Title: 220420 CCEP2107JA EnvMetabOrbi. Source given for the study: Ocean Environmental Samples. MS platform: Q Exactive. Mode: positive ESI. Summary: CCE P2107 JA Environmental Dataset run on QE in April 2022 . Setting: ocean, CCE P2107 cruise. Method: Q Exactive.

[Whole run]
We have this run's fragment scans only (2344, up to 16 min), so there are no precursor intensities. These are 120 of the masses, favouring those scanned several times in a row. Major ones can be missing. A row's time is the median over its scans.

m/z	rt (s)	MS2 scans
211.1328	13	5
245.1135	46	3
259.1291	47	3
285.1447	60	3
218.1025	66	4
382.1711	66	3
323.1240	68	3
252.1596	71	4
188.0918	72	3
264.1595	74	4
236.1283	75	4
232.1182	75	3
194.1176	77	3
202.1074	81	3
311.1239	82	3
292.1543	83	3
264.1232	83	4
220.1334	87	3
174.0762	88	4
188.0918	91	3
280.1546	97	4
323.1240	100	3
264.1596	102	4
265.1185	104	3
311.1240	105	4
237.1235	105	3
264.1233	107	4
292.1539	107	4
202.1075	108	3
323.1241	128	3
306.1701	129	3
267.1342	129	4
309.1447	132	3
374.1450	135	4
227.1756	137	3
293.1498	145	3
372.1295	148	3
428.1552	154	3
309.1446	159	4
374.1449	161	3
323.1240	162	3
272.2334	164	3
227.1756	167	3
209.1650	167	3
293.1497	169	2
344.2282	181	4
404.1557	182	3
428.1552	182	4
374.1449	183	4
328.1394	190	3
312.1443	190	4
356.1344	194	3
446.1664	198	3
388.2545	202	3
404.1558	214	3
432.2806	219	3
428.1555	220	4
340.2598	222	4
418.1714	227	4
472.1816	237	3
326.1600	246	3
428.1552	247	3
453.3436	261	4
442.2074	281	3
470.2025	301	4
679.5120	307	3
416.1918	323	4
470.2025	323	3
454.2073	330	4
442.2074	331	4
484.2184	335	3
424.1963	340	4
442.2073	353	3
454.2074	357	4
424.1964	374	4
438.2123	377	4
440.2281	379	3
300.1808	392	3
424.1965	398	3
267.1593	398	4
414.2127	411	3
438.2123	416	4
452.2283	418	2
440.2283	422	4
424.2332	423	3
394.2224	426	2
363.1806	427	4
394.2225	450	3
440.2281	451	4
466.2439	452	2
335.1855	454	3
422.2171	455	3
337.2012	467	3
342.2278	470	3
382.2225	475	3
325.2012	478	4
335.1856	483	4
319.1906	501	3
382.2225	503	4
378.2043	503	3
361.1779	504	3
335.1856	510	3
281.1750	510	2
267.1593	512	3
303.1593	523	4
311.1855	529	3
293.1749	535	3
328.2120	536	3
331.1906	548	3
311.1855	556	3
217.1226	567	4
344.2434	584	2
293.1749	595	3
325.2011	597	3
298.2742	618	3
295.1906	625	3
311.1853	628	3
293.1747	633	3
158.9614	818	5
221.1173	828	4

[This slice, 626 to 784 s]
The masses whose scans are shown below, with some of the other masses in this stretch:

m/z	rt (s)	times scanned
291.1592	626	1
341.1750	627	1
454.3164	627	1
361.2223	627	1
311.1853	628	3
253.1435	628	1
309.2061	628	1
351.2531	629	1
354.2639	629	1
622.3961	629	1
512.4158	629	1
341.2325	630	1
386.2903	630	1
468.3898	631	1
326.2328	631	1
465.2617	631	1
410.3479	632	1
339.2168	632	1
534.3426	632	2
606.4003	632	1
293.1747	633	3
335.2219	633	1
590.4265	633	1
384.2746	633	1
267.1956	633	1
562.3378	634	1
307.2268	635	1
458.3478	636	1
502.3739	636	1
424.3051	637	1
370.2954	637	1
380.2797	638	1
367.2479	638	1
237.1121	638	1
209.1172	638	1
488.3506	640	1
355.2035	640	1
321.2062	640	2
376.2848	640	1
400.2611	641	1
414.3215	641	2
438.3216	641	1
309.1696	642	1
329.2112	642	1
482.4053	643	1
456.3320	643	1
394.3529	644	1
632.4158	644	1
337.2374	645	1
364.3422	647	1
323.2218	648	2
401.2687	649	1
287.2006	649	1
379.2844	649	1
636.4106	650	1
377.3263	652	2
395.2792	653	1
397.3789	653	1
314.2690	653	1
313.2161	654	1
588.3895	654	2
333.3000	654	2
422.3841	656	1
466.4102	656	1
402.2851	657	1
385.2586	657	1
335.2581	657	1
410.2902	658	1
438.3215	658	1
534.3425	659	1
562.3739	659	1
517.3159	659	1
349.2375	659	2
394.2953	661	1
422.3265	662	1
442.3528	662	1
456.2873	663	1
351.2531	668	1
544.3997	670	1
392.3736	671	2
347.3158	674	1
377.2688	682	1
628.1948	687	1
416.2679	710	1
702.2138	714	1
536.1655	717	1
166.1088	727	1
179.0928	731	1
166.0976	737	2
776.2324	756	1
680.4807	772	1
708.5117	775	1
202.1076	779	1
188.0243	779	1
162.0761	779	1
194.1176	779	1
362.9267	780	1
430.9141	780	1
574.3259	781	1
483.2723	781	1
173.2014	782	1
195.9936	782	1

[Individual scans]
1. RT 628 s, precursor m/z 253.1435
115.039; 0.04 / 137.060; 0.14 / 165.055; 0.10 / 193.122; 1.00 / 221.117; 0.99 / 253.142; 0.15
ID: Ion formula C14H21O4+; adduct and structure open.
Fragment ions:
m/z 115.039 C5H7O3+ (loss of C9H14O)
m/z 137.060 C8H9O2+ (loss of C6H12O2)
m/z 165.055 C9H9O3+ (loss of C5H12O)
m/z 193.122 C12H17O2+ (loss of C2H4O2)
m/z 221.117 C13H17O3+ (loss of CH4O)
m/z 253.142 precursor

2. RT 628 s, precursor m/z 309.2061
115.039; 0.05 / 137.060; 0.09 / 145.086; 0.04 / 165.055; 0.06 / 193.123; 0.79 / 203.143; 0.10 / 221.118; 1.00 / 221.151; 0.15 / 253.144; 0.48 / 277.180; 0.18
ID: C18H29O4+; most likely C18H28O4 as [M+H]+. No structure assigned.
Fragment ions:
m/z 115.039 C5H7O3+ (loss of C13H22O)
m/z 137.060 C8H9O2+ (loss of C10H20O2)
m/z 145.086 C7H13O3+ (loss of C11H16O)
m/z 165.055 C9H9O3+ (loss of C9H20O)
m/z 193.123 C12H17O2+ (loss of C6H12O2)
m/z 203.143 C14H19O+ (loss of C4H10O3)
m/z 221.118 C13H17O3+ (loss of C5H12O)
m/z 253.144 C14H21O4+ (loss of C4H8)
m/z 277.180 C17H25O3+ (loss of CH4O)

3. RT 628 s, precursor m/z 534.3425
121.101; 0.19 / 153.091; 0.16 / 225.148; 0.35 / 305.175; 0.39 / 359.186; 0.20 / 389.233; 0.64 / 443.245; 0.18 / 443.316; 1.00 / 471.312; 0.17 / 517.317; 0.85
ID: C30H48NO7+; most likely C30H44O7 as [M+NH4]+. No structure assigned.
Fragment ions:
m/z 121.101 C9H13+
m/z 153.091 C9H13O2+
m/z 225.148 C13H21O3+
m/z 305.175 C18H25O4+
m/z 359.186 C21H27O5+ (loss of C9H21NO2)
m/z 389.233 C23H33O5+ (loss of C7H15NO2)
m/z 443.316 C28H43O4+ (loss of C2H5NO3)
m/z 517.317 C30H45O7+ (loss of NH3)

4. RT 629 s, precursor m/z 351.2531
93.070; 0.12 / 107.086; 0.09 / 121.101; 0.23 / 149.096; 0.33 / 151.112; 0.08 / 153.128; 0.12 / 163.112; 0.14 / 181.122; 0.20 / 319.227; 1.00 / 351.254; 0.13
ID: C21H35O4+; most likely C21H34O4 as [M+H]+. No structure assigned.
Fragment ions:
m/z 93.070 C7H9+
m/z 107.086 C8H11+
m/z 121.101 C9H13+
m/z 149.096 C10H13O+
m/z 151.112 C10H15O+
m/z 153.128 C10H17O+ (loss of C11H18O3)
m/z 163.112 C11H15O+ (loss of C10H20O3)
m/z 181.122 C11H17O2+ (loss of C10H18O2)
m/z 319.227 C20H31O3+ (loss of CH4O)
m/z 351.254 precursor

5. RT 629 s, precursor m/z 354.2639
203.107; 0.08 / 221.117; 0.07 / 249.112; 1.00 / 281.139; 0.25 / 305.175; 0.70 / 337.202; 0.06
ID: Ion formula C20H36NO4+; adduct and structure open. This scan alone may not settle the call. Much of the strong signal is not assigned to this ion.

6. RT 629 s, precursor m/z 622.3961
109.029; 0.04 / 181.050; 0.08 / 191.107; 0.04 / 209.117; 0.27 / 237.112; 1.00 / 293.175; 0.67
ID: Tentative composition C34H56NO9+.
Fragment ions:
m/z 109.029 C6H5O2+
m/z 181.050 C9H9O4+
m/z 191.107 C12H15O2+
m/z 209.117 C12H17O3+
m/z 237.112 C13H17O4+
m/z 293.175 C17H25O4+

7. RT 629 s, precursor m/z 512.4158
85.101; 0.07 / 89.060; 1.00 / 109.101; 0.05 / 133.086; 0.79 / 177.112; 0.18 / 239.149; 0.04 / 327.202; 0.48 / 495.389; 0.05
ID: C26H58NO8+; most likely C26H54O8 as [M+NH4]+. No structure assigned. Likely class: Organooxygen compounds.
Fragment ions:
m/z 85.101 C6H13+
m/z 89.060 C4H9O2+
m/z 109.101 C8H13+
m/z 133.086 C6H13O3+
m/z 177.112 C8H17O4+
m/z 239.149 C10H23O6+
m/z 327.202 C14H31O8+ (loss of C12H27N)
m/z 495.389 C26H55O8+ (loss of NH3)

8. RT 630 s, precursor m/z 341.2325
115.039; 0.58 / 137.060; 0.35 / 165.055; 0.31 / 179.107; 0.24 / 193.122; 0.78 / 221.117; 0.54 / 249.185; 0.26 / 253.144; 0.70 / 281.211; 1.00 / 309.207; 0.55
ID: C19H33O5+; most likely C19H32O5 as [M+H]+. No structure assigned.
Fragment ions:
m/z 115.039 C5H7O3+
m/z 137.060 C8H9O2+
m/z 165.055 C9H9O3+
m/z 179.107 C11H15O2+ (loss of C8H18O3)
m/z 193.122 C12H17O2+ (loss of C7H16O3)
m/z 249.185 C16H25O2+ (loss of C3H8O3)
m/z 253.144 C14H21O4+ (loss of C5H12O)
m/z 281.211 C17H29O3+ (loss of C2H4O2)
m/z 309.207 C18H29O4+ (loss of CH4O)

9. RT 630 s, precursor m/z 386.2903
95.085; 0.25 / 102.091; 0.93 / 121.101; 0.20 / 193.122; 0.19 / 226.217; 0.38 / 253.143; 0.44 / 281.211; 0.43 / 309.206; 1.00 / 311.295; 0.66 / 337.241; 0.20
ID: Tentative composition C21H40NO5+.
Fragment ions:
m/z 95.085 C7H11+
m/z 121.101 C9H13+
m/z 193.122 C12H17O2+
m/z 226.217 C14H28NO+ (loss of C7H12O4)
m/z 281.211 C17H29O3+ (loss of C4H11NO2)
m/z 309.206 C18H29O4+
m/z 311.295 C20H39O2+ (loss of CHNO3)

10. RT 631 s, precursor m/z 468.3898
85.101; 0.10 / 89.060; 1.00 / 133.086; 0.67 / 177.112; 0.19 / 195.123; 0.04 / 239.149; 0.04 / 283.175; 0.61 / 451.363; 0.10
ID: C24H54NO7+; most likely C24H50O7 as [M+NH4]+. No structure assigned. Likely class: Organooxygen compounds.
Structure candidates for C24H50O7 [M+NH4]+, most likely first:
Hexaethylene glycol monododecyl ether, CCCCCCCCCCCCOCCOCCOCCOCCOCCOCCO: 35%
CCCCCCCCCCC(C)OCCOCCOCCOCCOCCOCCO (in silico): 5%
something else: 60%
Fragment ions:
m/z 85.101 C6H13+
m/z 195.123 C8H19O5+
m/z 239.149 C10H23O6+
m/z 283.175 C12H27O7+ (loss of C12H27N)
m/z 451.363 C24H51O7+ (loss of NH3)

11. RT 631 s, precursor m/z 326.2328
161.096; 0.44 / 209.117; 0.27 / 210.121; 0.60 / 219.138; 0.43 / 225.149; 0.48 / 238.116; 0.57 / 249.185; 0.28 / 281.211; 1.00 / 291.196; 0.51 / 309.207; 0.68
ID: Appears at about the same time as scan 2, and together they fit one molecule, C18H28O4, as [M+H]+ there and [M+NH4]+ here. That would make the ion C18H32NO4+.
Fragment ions:
m/z 161.096 C11H13O+
m/z 209.117 C12H17O3+ (loss of C6H15NO)
m/z 225.149 C13H21O3+ (loss of C5H11NO)
m/z 249.185 C16H25O2+ (loss of C2H7NO2)
m/z 281.211 C17H29O3+ (loss of CH3NO)
m/z 291.196 C18H27O3+ (loss of H2O + NH3)
m/z 309.207 C18H29O4+ (loss of NH3)

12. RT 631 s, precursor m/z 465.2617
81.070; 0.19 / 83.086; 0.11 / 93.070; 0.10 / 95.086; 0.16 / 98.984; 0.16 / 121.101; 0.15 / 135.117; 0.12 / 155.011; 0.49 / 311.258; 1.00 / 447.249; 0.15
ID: Tentative composition C22H42O8P+.
Fragment ions:
m/z 81.070 C6H9+
m/z 83.086 C6H11+
m/z 93.070 C7H9+
m/z 95.086 C7H11+
m/z 98.984 H4O4P+
m/z 121.101 C9H13+
m/z 135.117 C10H15+
m/z 155.011 C3H8O5P+
m/z 311.258 C19H35O3+ (loss of C3H7O5P)

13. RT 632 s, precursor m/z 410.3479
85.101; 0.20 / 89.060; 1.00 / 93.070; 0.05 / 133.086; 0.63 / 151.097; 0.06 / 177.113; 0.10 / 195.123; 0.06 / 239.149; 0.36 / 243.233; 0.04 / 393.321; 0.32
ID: Tentatively 2-[2-[2-[2-(2-undecoxyethoxy)ethoxy]ethoxy]ethoxy]ethanol, CCCCCCCCCCCOCCOCCOCCOCCOCCO or a related isomer (C21H44O6, [M+NH4]+). Likely class: Organooxygen compounds.
Fragment ions:
m/z 85.101 C6H13+
m/z 93.070 C7H9+
m/z 151.097 C6H15O4+
m/z 195.123 C8H19O5+
m/z 239.149 C10H23O6+ (loss of C11H25N)
m/z 393.321 C21H45O6+ (loss of NH3)

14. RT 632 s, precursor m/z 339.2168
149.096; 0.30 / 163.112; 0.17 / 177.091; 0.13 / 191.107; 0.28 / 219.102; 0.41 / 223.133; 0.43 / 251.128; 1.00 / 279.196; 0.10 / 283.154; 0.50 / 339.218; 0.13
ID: Ion formula C19H31O5+; adduct and structure open.
Fragment ions:
m/z 149.096 C10H13O+ (loss of C9H18O4)
m/z 163.112 C11H15O+ (loss of C8H16O4)
m/z 177.091 C11H13O2+ (loss of C8H18O3)
m/z 191.107 C12H15O2+ (loss of C7H16O3)
m/z 223.133 C13H19O3+ (loss of C6H12O2)
m/z 251.128 C14H19O4+ (loss of C5H12O)
m/z 279.196 C17H27O3+ (loss of C2H4O2)
m/z 283.154 C15H23O5+ (loss of C4H8)
m/z 339.218 precursor

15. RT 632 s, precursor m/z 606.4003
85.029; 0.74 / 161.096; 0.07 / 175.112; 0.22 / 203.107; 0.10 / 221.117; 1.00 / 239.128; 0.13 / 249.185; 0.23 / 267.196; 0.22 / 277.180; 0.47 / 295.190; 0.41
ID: Ranked ion formulas (unconfirmed): C34H56NO8+, score 0.84. If C34H56NO8+: assigned ions: 295.190 C17H27O4+, 277.180 C17H25O3+, 267.196 C16H27O3+, 249.185 C16H25O2+, 239.128 C13H19O4+, 221.117 C13H17O3+, 203.107 C13H15O2+, 175.112 C12H15O+, 161.096 C11H13O+, 85.029 C4H5O2+. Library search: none.

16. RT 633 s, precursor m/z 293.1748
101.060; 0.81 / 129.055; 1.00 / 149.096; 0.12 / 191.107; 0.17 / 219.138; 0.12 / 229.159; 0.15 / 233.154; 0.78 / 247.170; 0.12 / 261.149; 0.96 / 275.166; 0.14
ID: Ion formula C17H25O4+; adduct and structure open.
Fragment ions:
m/z 101.060 C5H9O2+ (loss of C12H16O2)
m/z 129.055 C6H9O3+ (loss of C11H16O)
m/z 149.096 C10H13O+ (loss of C7H12O3)
m/z 191.107 C12H15O2+ (loss of C5H10O2)
m/z 219.138 C14H19O2+ (loss of C3H6O2)
m/z 229.159 C16H21O+ (loss of CH2O2 + H2O)
m/z 233.154 C15H21O2+ (loss of C2H4O2)
m/z 247.170 C16H23O2+ (loss of CH2O2)
m/z 261.149 C16H21O3+ (loss of CH4O)

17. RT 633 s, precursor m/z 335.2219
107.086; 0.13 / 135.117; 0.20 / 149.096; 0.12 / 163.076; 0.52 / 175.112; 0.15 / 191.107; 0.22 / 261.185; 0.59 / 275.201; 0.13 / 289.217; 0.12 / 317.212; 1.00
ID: C20H31O4+; most likely C20H30O4 as [M+H]+. No structure assigned.
Fragment ions:
m/z 107.086 C8H11+
m/z 135.117 C10H15+
m/z 149.096 C10H13O+ (loss of C10H18O3)
m/z 163.076 C10H11O2+ (loss of C10H20O2)
m/z 175.112 C12H15O+ (loss of C8H16O3)
m/z 191.107 C12H15O2+ (loss of C8H16O2)
m/z 261.185 C17H25O2+ (loss of C3H6O2)
m/z 275.201 C18H27O2+ (loss of C2H4O2)
m/z 289.217 C19H29O2+ (loss of CH2O2)
m/z 317.212 C20H29O3+ (loss of H2O)

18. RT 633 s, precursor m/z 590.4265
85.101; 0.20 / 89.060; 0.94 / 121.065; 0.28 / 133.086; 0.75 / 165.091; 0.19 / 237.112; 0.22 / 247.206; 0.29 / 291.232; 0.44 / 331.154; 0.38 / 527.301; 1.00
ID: Ion formula C31H60NO9+; adduct and structure open. Likely class: Phenol ethers.
Fragment ions:
m/z 85.101 C6H13+
m/z 121.065 C8H9O+
m/z 165.091 C10H13O2+
m/z 237.112 C13H17O4+
m/z 247.206 C17H27O+
m/z 291.232 C19H31O2+

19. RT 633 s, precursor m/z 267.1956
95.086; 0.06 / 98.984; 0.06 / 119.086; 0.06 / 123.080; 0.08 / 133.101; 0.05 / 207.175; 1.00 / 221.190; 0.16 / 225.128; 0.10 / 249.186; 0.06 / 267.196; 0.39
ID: Ion formula C16H27O3+; adduct and structure open.
Fragment ions:
m/z 95.086 C7H11+ (loss of C9H16O3)
m/z 119.086 C9H11+ (loss of C7H16O3)
m/z 123.080 C8H11O+ (loss of C8H16O2)
m/z 133.101 C10H13+ (loss of C6H14O3)
m/z 207.175 C14H23O+ (loss of C2H4O2)
m/z 221.190 C15H25O+ (loss of CH2O2)
m/z 249.186 C16H25O2+ (loss of H2O)
m/z 267.196 precursor

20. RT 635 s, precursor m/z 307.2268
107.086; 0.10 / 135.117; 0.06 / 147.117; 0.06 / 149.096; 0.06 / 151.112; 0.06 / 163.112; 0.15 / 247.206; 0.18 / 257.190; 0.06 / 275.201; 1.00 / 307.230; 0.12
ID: C19H31O3+; most likely C19H30O3 as [M+H]+. No structure assigned.
Fragment ions:
m/z 107.086 C8H11+
m/z 135.117 C10H15+ (loss of C9H16O3)
m/z 147.117 C11H15+ (loss of C8H16O3)
m/z 149.096 C10H13O+ (loss of C9H18O2)
m/z 151.112 C10H15O+ (loss of C9H16O2)
m/z 163.112 C11H15O+ (loss of C8H16O2)
m/z 247.206 C17H27O+ (loss of C2H4O2)
m/z 257.190 C18H25O+
m/z 275.201 C18H27O2+ (loss of CH4O)
m/z 307.230 precursor

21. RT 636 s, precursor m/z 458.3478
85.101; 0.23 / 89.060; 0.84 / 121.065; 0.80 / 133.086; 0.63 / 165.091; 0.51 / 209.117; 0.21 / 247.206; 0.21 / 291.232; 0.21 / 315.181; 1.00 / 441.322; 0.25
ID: C25H48NO6+; most likely C25H44O6 as [M+NH4]+. No structure assigned. Likely class: Benzene and substituted derivatives.
Structure candidates for C25H44O6 [M+NH4]+, most likely first:
CCCCCCC(C)(C)c1ccc(OCCOCCOCCOCCOCCO)cc1: 28%
CCCCCCCCCc1ccc(OCCOCCOCCOCCOCCO)cc1: 14%
something else: 58%
Fragment ions:
m/z 85.101 C6H13+
m/z 121.065 C8H9O+
m/z 165.091 C10H13O2+
m/z 209.117 C12H17O3+
m/z 247.206 C17H27O+
m/z 315.181 C16H27O6+ (loss of C9H21N)
m/z 441.322 C25H45O6+ (loss of NH3)

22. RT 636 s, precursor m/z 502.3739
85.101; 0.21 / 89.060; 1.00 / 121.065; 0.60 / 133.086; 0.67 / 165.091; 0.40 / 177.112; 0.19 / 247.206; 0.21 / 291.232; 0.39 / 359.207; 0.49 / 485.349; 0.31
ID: C27H52NO7+; most likely C27H48O7 as [M+NH4]+. No structure assigned. Likely class: Benzene and substituted derivatives.
Structure candidates for C27H48O7 [M+NH4]+, most likely first:
CCCCCCC(C)(C)c1ccc(OCCOCCOCCOCCOCCOCCO)cc1: 21%
CCCCCCCCCc1ccc(OCCOCCOCCOCCOCCOCCO)cc1: 14%
something else: 65%
Fragment ions:
m/z 85.101 C6H13+
m/z 121.065 C8H9O+
m/z 165.091 C10H13O2+
m/z 247.206 C17H27O+
m/z 359.207 C18H31O7+ (loss of C9H21N)
m/z 485.349 C27H49O7+ (loss of NH3)

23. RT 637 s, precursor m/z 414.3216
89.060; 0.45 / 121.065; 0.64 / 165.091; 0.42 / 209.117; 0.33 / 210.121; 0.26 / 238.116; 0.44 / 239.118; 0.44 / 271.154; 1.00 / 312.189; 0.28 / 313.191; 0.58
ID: C23H44NO5+; most likely C23H40O5 as [M+NH4]+. No structure assigned. This scan alone may not settle the call.
Fragment ions:
m/z 121.065 C8H9O+
m/z 165.091 C10H13O2+
m/z 209.117 C12H17O3+
m/z 271.154 C14H23O5+ (loss of C9H21N)

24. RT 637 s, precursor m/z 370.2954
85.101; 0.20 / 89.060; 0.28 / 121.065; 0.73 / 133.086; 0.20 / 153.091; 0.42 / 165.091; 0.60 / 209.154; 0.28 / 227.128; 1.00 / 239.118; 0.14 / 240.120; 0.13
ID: C21H40NO4+; most likely C21H36O4 as [M+NH4]+. No structure assigned. Likely class: Phenol ethers.
Structure candidates for C21H36O4 [M+NH4]+, most likely first:
CCCCCCC(C)(C)c1ccc(OCCOCCOCCO)cc1: 29%
something else: 71%
Fragment ions:
m/z 85.101 C6H13+
m/z 121.065 C8H9O+
m/z 153.091 C9H13O2+
m/z 165.091 C10H13O2+
m/z 209.154 C13H21O2+ (loss of C8H19NO2)
m/z 227.128 C12H19O4+ (loss of C9H21N)

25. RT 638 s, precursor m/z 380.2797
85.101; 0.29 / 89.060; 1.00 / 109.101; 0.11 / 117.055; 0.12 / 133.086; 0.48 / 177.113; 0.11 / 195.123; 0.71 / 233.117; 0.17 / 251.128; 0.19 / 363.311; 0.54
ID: C22H38NO4+; most likely C22H34O4 as [M+NH4]+. No structure assigned.
Fragment ions:
m/z 85.101 C6H13+
m/z 109.101 C8H13+
m/z 117.055 C5H9O3+
m/z 251.128 C14H19O4+ (loss of C8H19N)

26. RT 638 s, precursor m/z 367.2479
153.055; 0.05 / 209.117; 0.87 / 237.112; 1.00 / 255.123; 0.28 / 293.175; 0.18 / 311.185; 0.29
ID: Tentative composition C21H35O5+.
Fragment ions:
m/z 153.055 C8H9O3+
m/z 209.117 C12H17O3+ (loss of C9H18O2)
m/z 237.112 C13H17O4+ (loss of C8H18O)
m/z 255.123 C13H19O5+ (loss of C8H16)
m/z 293.175 C17H25O4+ (loss of C4H10O)
m/z 311.185 C17H27O5+ (loss of C4H8)

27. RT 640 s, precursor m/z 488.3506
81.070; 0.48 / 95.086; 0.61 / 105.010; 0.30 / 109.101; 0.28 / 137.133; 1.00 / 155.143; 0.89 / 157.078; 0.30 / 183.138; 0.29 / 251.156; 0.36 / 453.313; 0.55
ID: Precursor loses H2O + NH3 to 453.313. Fragments with one fitting formula: 155.143 C10H19O+, 137.133 C10H17+, 109.101 C8H13+, 95.086 C7H11+, 81.070 C6H9+. Ranked ion formulas (unconfirmed): C27H51ClNO4+, score 0.44. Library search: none.

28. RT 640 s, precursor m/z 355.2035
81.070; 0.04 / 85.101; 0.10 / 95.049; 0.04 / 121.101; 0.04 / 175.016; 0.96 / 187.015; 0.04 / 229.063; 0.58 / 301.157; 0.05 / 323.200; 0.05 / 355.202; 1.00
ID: C19H32O4P+; most likely C19H31O4P as [M+H]+. No structure assigned. Likely class: Organic phosphoric acids and derivatives.
Fragment ions:
m/z 81.070 C6H9+
m/z 85.101 C6H13+
m/z 95.049 C6H7O+
m/z 121.101 C9H13+
m/z 175.016 C6H8O4P+ (loss of C13H24)
m/z 187.015 C7H8O4P+ (loss of C12H24)
m/z 229.063 C10H14O4P+ (loss of C9H18)
m/z 301.157 C15H26O4P+ (loss of C4H6)
m/z 355.202 precursor

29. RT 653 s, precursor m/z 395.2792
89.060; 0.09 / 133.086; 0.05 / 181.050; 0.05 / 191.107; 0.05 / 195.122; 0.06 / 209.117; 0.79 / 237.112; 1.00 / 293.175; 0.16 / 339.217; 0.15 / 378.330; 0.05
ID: C23H39O5+; most likely C23H38O5 as [M+H]+. No structure assigned.
Fragment ions:
m/z 181.050 C9H9O4+
m/z 191.107 C12H15O2+
m/z 195.122 C8H19O5+
m/z 209.117 C12H17O3+ (loss of C11H22O2)
m/z 237.112 C13H17O4+ (loss of C10H22O)
m/z 293.175 C17H25O4+ (loss of C6H14O)
m/z 339.217 C19H31O5+ (loss of C4H8)

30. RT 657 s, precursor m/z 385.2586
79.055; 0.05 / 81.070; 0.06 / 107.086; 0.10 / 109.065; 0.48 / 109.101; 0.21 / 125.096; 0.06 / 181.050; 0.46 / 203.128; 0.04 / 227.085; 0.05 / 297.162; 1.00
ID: Ion formula C21H37O6+; adduct and structure open. This ion alone may not settle the call.
Fragment ions:
m/z 79.055 C6H7+
m/z 81.070 C6H9+
m/z 107.086 C8H11+
m/z 109.065 C7H9O+
m/z 109.101 C8H13+
m/z 125.096 C8H13O+
m/z 181.050 C9H9O4+
m/z 203.128 C10H19O4+ (loss of C11H18O2)

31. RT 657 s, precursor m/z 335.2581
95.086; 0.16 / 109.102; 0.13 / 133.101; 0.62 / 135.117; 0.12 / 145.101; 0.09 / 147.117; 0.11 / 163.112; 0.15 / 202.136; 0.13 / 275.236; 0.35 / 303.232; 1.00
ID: C21H35O3+; most likely C21H34O3 as [M+H]+. No structure assigned.
Fragment ions:
m/z 95.086 C7H11+
m/z 109.102 C8H13+
m/z 133.101 C10H13+
m/z 135.117 C10H15+
m/z 145.101 C11H13+ (loss of C10H22O3)
m/z 147.117 C11H15+ (loss of C10H20O3)
m/z 163.112 C11H15O+ (loss of C10H20O2)
m/z 202.136 C14H18O+•
m/z 303.232 C20H31O2+ (loss of CH4O)

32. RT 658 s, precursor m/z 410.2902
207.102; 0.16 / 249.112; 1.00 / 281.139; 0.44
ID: Ranked ion formulas (unconfirmed): C23H40NO5+, score 0.14. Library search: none.

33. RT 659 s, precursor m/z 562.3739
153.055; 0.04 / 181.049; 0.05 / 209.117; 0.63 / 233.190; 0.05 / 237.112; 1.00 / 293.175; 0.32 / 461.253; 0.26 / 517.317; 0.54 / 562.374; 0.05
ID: Precursor loses C2H7N to 517.317. Ranked ion formulas (unconfirmed): C32H52NO7+, score 0.85. If C32H52NO7+: assigned product ions: 517.317 C30H45O7+, 461.253 C26H37O7+, 293.175 C17H25O4+, 237.112 C13H17O4+, 233.190 C16H25O+, 209.117 C12H17O3+, 181.049 C9H9O4+, 153.055 C8H9O3+. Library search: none.

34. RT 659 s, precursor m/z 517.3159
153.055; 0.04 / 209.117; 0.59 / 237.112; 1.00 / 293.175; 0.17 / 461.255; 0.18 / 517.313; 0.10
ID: C30H45O7+; most likely C30H44O7 as [M+H]+. No structure assigned.
Fragment ions:
m/z 153.055 C8H9O3+
m/z 209.117 C12H17O3+
m/z 237.112 C13H17O4+
m/z 293.175 C17H25O4+
m/z 461.255 C26H37O7+ (loss of C4H8)
m/z 517.313 precursor

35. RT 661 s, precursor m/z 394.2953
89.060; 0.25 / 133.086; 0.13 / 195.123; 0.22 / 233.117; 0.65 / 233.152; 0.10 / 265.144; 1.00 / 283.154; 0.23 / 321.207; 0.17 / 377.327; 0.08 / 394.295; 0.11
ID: Tentative composition C23H40NO4+.
Fragment ions:
m/z 265.144 C15H21O4+ (loss of C8H19N)
m/z 321.207 C19H29O4+ (loss of C4H11N)
m/z 394.295 precursor

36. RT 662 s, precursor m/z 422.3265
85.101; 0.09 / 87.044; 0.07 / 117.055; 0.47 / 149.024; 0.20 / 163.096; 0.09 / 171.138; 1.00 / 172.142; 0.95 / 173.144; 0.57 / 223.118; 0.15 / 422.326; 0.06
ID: Ion formula C25H44NO4+; adduct and structure open. This scan alone may not settle the call. Much of the strong signal is not assigned to this ion.

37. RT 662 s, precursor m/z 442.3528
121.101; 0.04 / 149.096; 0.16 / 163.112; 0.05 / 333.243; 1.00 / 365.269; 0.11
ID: Tentative composition C25H48NO5+. This ion alone may not settle the call. Much of the strong signal is not assigned to this ion.

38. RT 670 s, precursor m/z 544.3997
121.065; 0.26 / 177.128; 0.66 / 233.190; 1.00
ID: Ranked ion formulas (unconfirmed): C33H54NO5+, score 0.77. If C33H54NO5+: fragments: 233.190 C16H25O+, 177.128 C12H17O+, 121.065 C8H9O+. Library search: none.

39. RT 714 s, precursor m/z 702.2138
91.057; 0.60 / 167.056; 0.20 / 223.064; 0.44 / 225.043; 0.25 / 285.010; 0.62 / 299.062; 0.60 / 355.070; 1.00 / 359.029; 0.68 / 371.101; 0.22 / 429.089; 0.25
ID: Likely siloxane background ion.

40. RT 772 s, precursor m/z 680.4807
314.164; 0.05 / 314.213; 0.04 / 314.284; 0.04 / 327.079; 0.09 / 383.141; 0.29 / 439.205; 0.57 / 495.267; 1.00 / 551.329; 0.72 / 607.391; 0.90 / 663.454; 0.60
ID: [M+NH4]+ of C42H63O4P, probably Tris(2,4-di-tert-butylphenyl)phosphate, CC(C)(C)c1ccc(OP(=O)(Oc2ccc(C(C)(C)C)cc2C(C)(C)C)Oc2ccc(C(C)(C)C)cc2C(C)(C)C)c(C(C)(C)C)c1. Likely class: Organic phosphoric acids and derivatives.
Structure candidates for C42H63O4P [M+NH4]+, most likely first:
Tris(2,4-di-tert-butylphenyl)phosphate, CC(C)(C)c1ccc(OP(=O)(Oc2ccc(C(C)(C)C)cc2C(C)(C)C)Oc2ccc(C(C)(C)C)cc2C(C)(C)C)c(C(C)(C)C)c1: 83%
something else: 17%
Fragment ions:
m/z 314.284 C22H36N+
m/z 383.141 C22H24O4P+
m/z 439.205 C26H32O4P+
m/z 495.267 C30H40O4P+ (loss of C12H27N)
m/z 551.329 C34H48O4P+ (loss of C8H19N)
m/z 607.391 C38H56O4P+ (loss of C4H11N)
m/z 663.454 C42H64O4P+ (loss of NH3)

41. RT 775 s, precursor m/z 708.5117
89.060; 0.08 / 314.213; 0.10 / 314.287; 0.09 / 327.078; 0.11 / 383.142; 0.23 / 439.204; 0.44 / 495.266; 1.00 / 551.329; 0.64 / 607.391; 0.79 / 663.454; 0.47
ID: Precursor loses C2H7N to 663.454. Fragments with one fitting formula: 89.060 C4H9O2+. No confident formula. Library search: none.

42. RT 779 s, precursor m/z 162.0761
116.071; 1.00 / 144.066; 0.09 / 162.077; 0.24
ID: C6H12NO4+; most likely C6H11NO4 as [M+H]+. No structure assigned.
Fragment ions:
m/z 116.071 C5H10NO2+ (loss of CH2O2)
m/z 144.066 C6H10NO3+ (loss of H2O)
m/z 162.077 precursor

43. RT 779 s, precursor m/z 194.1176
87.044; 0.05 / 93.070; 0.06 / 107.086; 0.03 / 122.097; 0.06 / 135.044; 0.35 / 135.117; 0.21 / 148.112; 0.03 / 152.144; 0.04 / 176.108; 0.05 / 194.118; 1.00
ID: Ion formula C11H16NO2+; adduct and structure open.
Structure candidates for C11H15NO2 [M+H]+, most likely first:
2-phenyl-2-(propylamino)acetic acid, CCCNC(C(=O)O)c1ccccc1: 19%
4-(benzylamino)butanoic acid, O=C(O)CCCNCc1ccccc1: 4%
something else: 77%
Fragment ions:
m/z 87.044 C4H7O2+ (loss of C7H9N)
m/z 93.070 C7H9+ (loss of C4H7NO2)
m/z 107.086 C8H11+ (loss of C3H5NO2)
m/z 122.097 C8H12N+ (loss of C3H4O2)
m/z 135.044 C8H7O2+ (loss of C3H9N)
m/z 135.117 C10H15+ (loss of CHNO2)
m/z 148.112 C10H14N+ (loss of CH2O2)
m/z 176.108 C11H14NO+ (loss of H2O)
m/z 194.118 precursor

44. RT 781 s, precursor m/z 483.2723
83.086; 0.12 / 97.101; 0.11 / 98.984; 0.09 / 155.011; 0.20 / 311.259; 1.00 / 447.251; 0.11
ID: C22H44O9P+; most likely C22H43O9P as [M+H]+. No structure assigned. Likely class: Glycerophospholipids.
Fragment ions:
m/z 83.086 C6H11+
m/z 97.101 C7H13+
m/z 98.984 H4O4P+
m/z 155.011 C3H8O5P+
m/z 311.259 C19H35O3+ (loss of C3H9O6P)
m/z 447.251 C22H40O7P+ (loss of 2 H2O)

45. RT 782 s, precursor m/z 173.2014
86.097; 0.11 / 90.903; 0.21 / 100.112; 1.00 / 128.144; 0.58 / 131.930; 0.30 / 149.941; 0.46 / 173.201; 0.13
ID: C10H25N2+; most likely C10H24N2 as [M+H]+. No structure assigned. Likely class: Organonitrogen compounds.
Fragment ions:
m/z 86.097 C5H12N+ (loss of C5H13N)
m/z 100.112 C6H14N+ (loss of C4H11N)
m/z 128.144 C8H18N+ (loss of C2H7N)
m/z 173.201 precursor

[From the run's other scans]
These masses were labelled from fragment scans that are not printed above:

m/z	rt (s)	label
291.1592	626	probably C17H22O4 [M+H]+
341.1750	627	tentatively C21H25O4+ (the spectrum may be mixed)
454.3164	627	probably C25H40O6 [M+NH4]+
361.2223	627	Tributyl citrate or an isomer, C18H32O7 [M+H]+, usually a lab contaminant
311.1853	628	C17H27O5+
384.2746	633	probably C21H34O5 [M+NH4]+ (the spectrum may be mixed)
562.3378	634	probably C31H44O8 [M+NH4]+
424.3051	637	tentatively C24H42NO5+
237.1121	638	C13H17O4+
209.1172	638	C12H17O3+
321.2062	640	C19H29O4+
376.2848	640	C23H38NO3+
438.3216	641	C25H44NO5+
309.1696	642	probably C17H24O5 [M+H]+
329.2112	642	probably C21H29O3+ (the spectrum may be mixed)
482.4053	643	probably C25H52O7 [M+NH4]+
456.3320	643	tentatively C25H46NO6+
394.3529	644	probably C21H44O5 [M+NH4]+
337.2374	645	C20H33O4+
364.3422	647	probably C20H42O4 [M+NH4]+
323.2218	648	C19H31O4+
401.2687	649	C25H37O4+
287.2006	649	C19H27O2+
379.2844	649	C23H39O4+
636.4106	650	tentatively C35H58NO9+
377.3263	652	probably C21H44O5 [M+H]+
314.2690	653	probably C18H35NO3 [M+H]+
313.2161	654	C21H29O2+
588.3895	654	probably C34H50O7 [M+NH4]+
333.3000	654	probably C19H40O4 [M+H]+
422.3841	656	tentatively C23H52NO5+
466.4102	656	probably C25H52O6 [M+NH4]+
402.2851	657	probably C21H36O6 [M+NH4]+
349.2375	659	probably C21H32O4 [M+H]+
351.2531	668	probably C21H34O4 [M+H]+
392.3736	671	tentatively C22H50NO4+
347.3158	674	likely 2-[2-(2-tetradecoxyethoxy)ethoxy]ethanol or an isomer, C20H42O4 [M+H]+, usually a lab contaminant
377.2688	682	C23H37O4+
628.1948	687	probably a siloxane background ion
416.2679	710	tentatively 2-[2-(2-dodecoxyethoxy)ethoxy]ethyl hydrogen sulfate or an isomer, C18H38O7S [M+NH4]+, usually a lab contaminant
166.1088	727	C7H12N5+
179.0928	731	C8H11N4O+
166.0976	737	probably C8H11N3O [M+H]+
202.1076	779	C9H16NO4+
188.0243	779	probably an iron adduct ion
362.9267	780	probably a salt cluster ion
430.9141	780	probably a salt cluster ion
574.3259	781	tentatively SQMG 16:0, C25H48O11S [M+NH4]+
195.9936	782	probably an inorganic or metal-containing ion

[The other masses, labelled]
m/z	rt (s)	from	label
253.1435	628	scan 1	C14H21O4+
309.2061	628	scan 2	probably C18H28O4 [M+H]+
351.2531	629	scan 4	probably C21H34O4 [M+H]+
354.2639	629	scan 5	probably C20H36NO4+ (the spectrum may be mixed)
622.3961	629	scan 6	tentatively C34H56NO9+
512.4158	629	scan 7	probably C26H54O8 [M+NH4]+
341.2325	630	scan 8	probably C19H32O5 [M+H]+
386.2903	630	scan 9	tentatively C21H40NO5+
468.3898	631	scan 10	probably C24H50O7 [M+NH4]+
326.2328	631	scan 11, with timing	probably [M+NH4]+ of the molecule that gives 309.2061 (C18H28O4)
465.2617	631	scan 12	tentatively C22H42O8P+
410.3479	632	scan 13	tentatively 2-[2-[2-[2-(2-undecoxyethoxy)ethoxy]ethoxy]ethoxy]ethanol or an isomer, C21H44O6 [M+NH4]+, usually a lab contaminant
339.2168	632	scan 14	C19H31O5+
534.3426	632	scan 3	probably C30H44O7 [M+NH4]+
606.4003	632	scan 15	unlabelled
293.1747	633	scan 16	C17H25O4+
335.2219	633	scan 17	probably C20H30O4 [M+H]+
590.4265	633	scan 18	C31H60NO9+
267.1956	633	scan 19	C16H27O3+
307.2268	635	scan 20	probably C19H30O3 [M+H]+
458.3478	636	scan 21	probably C25H44O6 [M+NH4]+
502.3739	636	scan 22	probably C27H48O7 [M+NH4]+
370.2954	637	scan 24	probably C21H36O4 [M+NH4]+
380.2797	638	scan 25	probably C22H34O4 [M+NH4]+
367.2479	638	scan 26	tentatively C21H35O5+
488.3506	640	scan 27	unlabelled
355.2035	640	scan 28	probably C19H31O4P [M+H]+
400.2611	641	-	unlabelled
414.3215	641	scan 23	probably C23H40O5 [M+NH4]+
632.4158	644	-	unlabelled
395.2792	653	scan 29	probably C23H38O5 [M+H]+
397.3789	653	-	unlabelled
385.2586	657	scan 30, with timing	probably [M+H]+ of the molecule that gives 402.2851 (C21H36O6)
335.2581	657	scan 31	probably C21H34O3 [M+H]+
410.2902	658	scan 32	unlabelled
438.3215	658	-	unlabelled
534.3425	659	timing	probably [M+NH4]+ of the molecule that gives 517.3159 (C30H44O7)
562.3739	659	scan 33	unlabelled
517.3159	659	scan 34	probably C30H44O7 [M+H]+
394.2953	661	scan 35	tentatively C23H40NO4+
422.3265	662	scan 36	probably C25H44NO4+ (the spectrum may be mixed)
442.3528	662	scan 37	tentatively C25H48NO5+ (the spectrum may be mixed)
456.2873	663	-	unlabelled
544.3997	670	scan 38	unlabelled
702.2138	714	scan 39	probably a siloxane background ion
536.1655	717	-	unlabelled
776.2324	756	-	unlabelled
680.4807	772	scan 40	likely Tris(2,4-di-tert-butylphenyl)phosphate, C42H63O4P [M+NH4]+, usually a lab contaminant
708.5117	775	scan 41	unlabelled
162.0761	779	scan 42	probably C6H11NO4 [M+H]+
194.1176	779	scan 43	C11H16NO2+
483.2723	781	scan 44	probably C22H43O9P [M+H]+
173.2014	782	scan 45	probably C10H24N2 [M+H]+

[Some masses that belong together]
- At 628 s, 2 masses probably come from one molecule, C18H28O4: 309.2061 [M+H]+ and 326.2328 [M+NH4]+.
- At 657 s, 2 masses probably come from one molecule, C21H36O6: 402.2851 [M+NH4]+ and 385.2586 [M+H]+.
- At 659 s, 2 masses probably come from one molecule, C30H44O7: 517.3159 [M+H]+ and 534.3425 [M+NH4]+.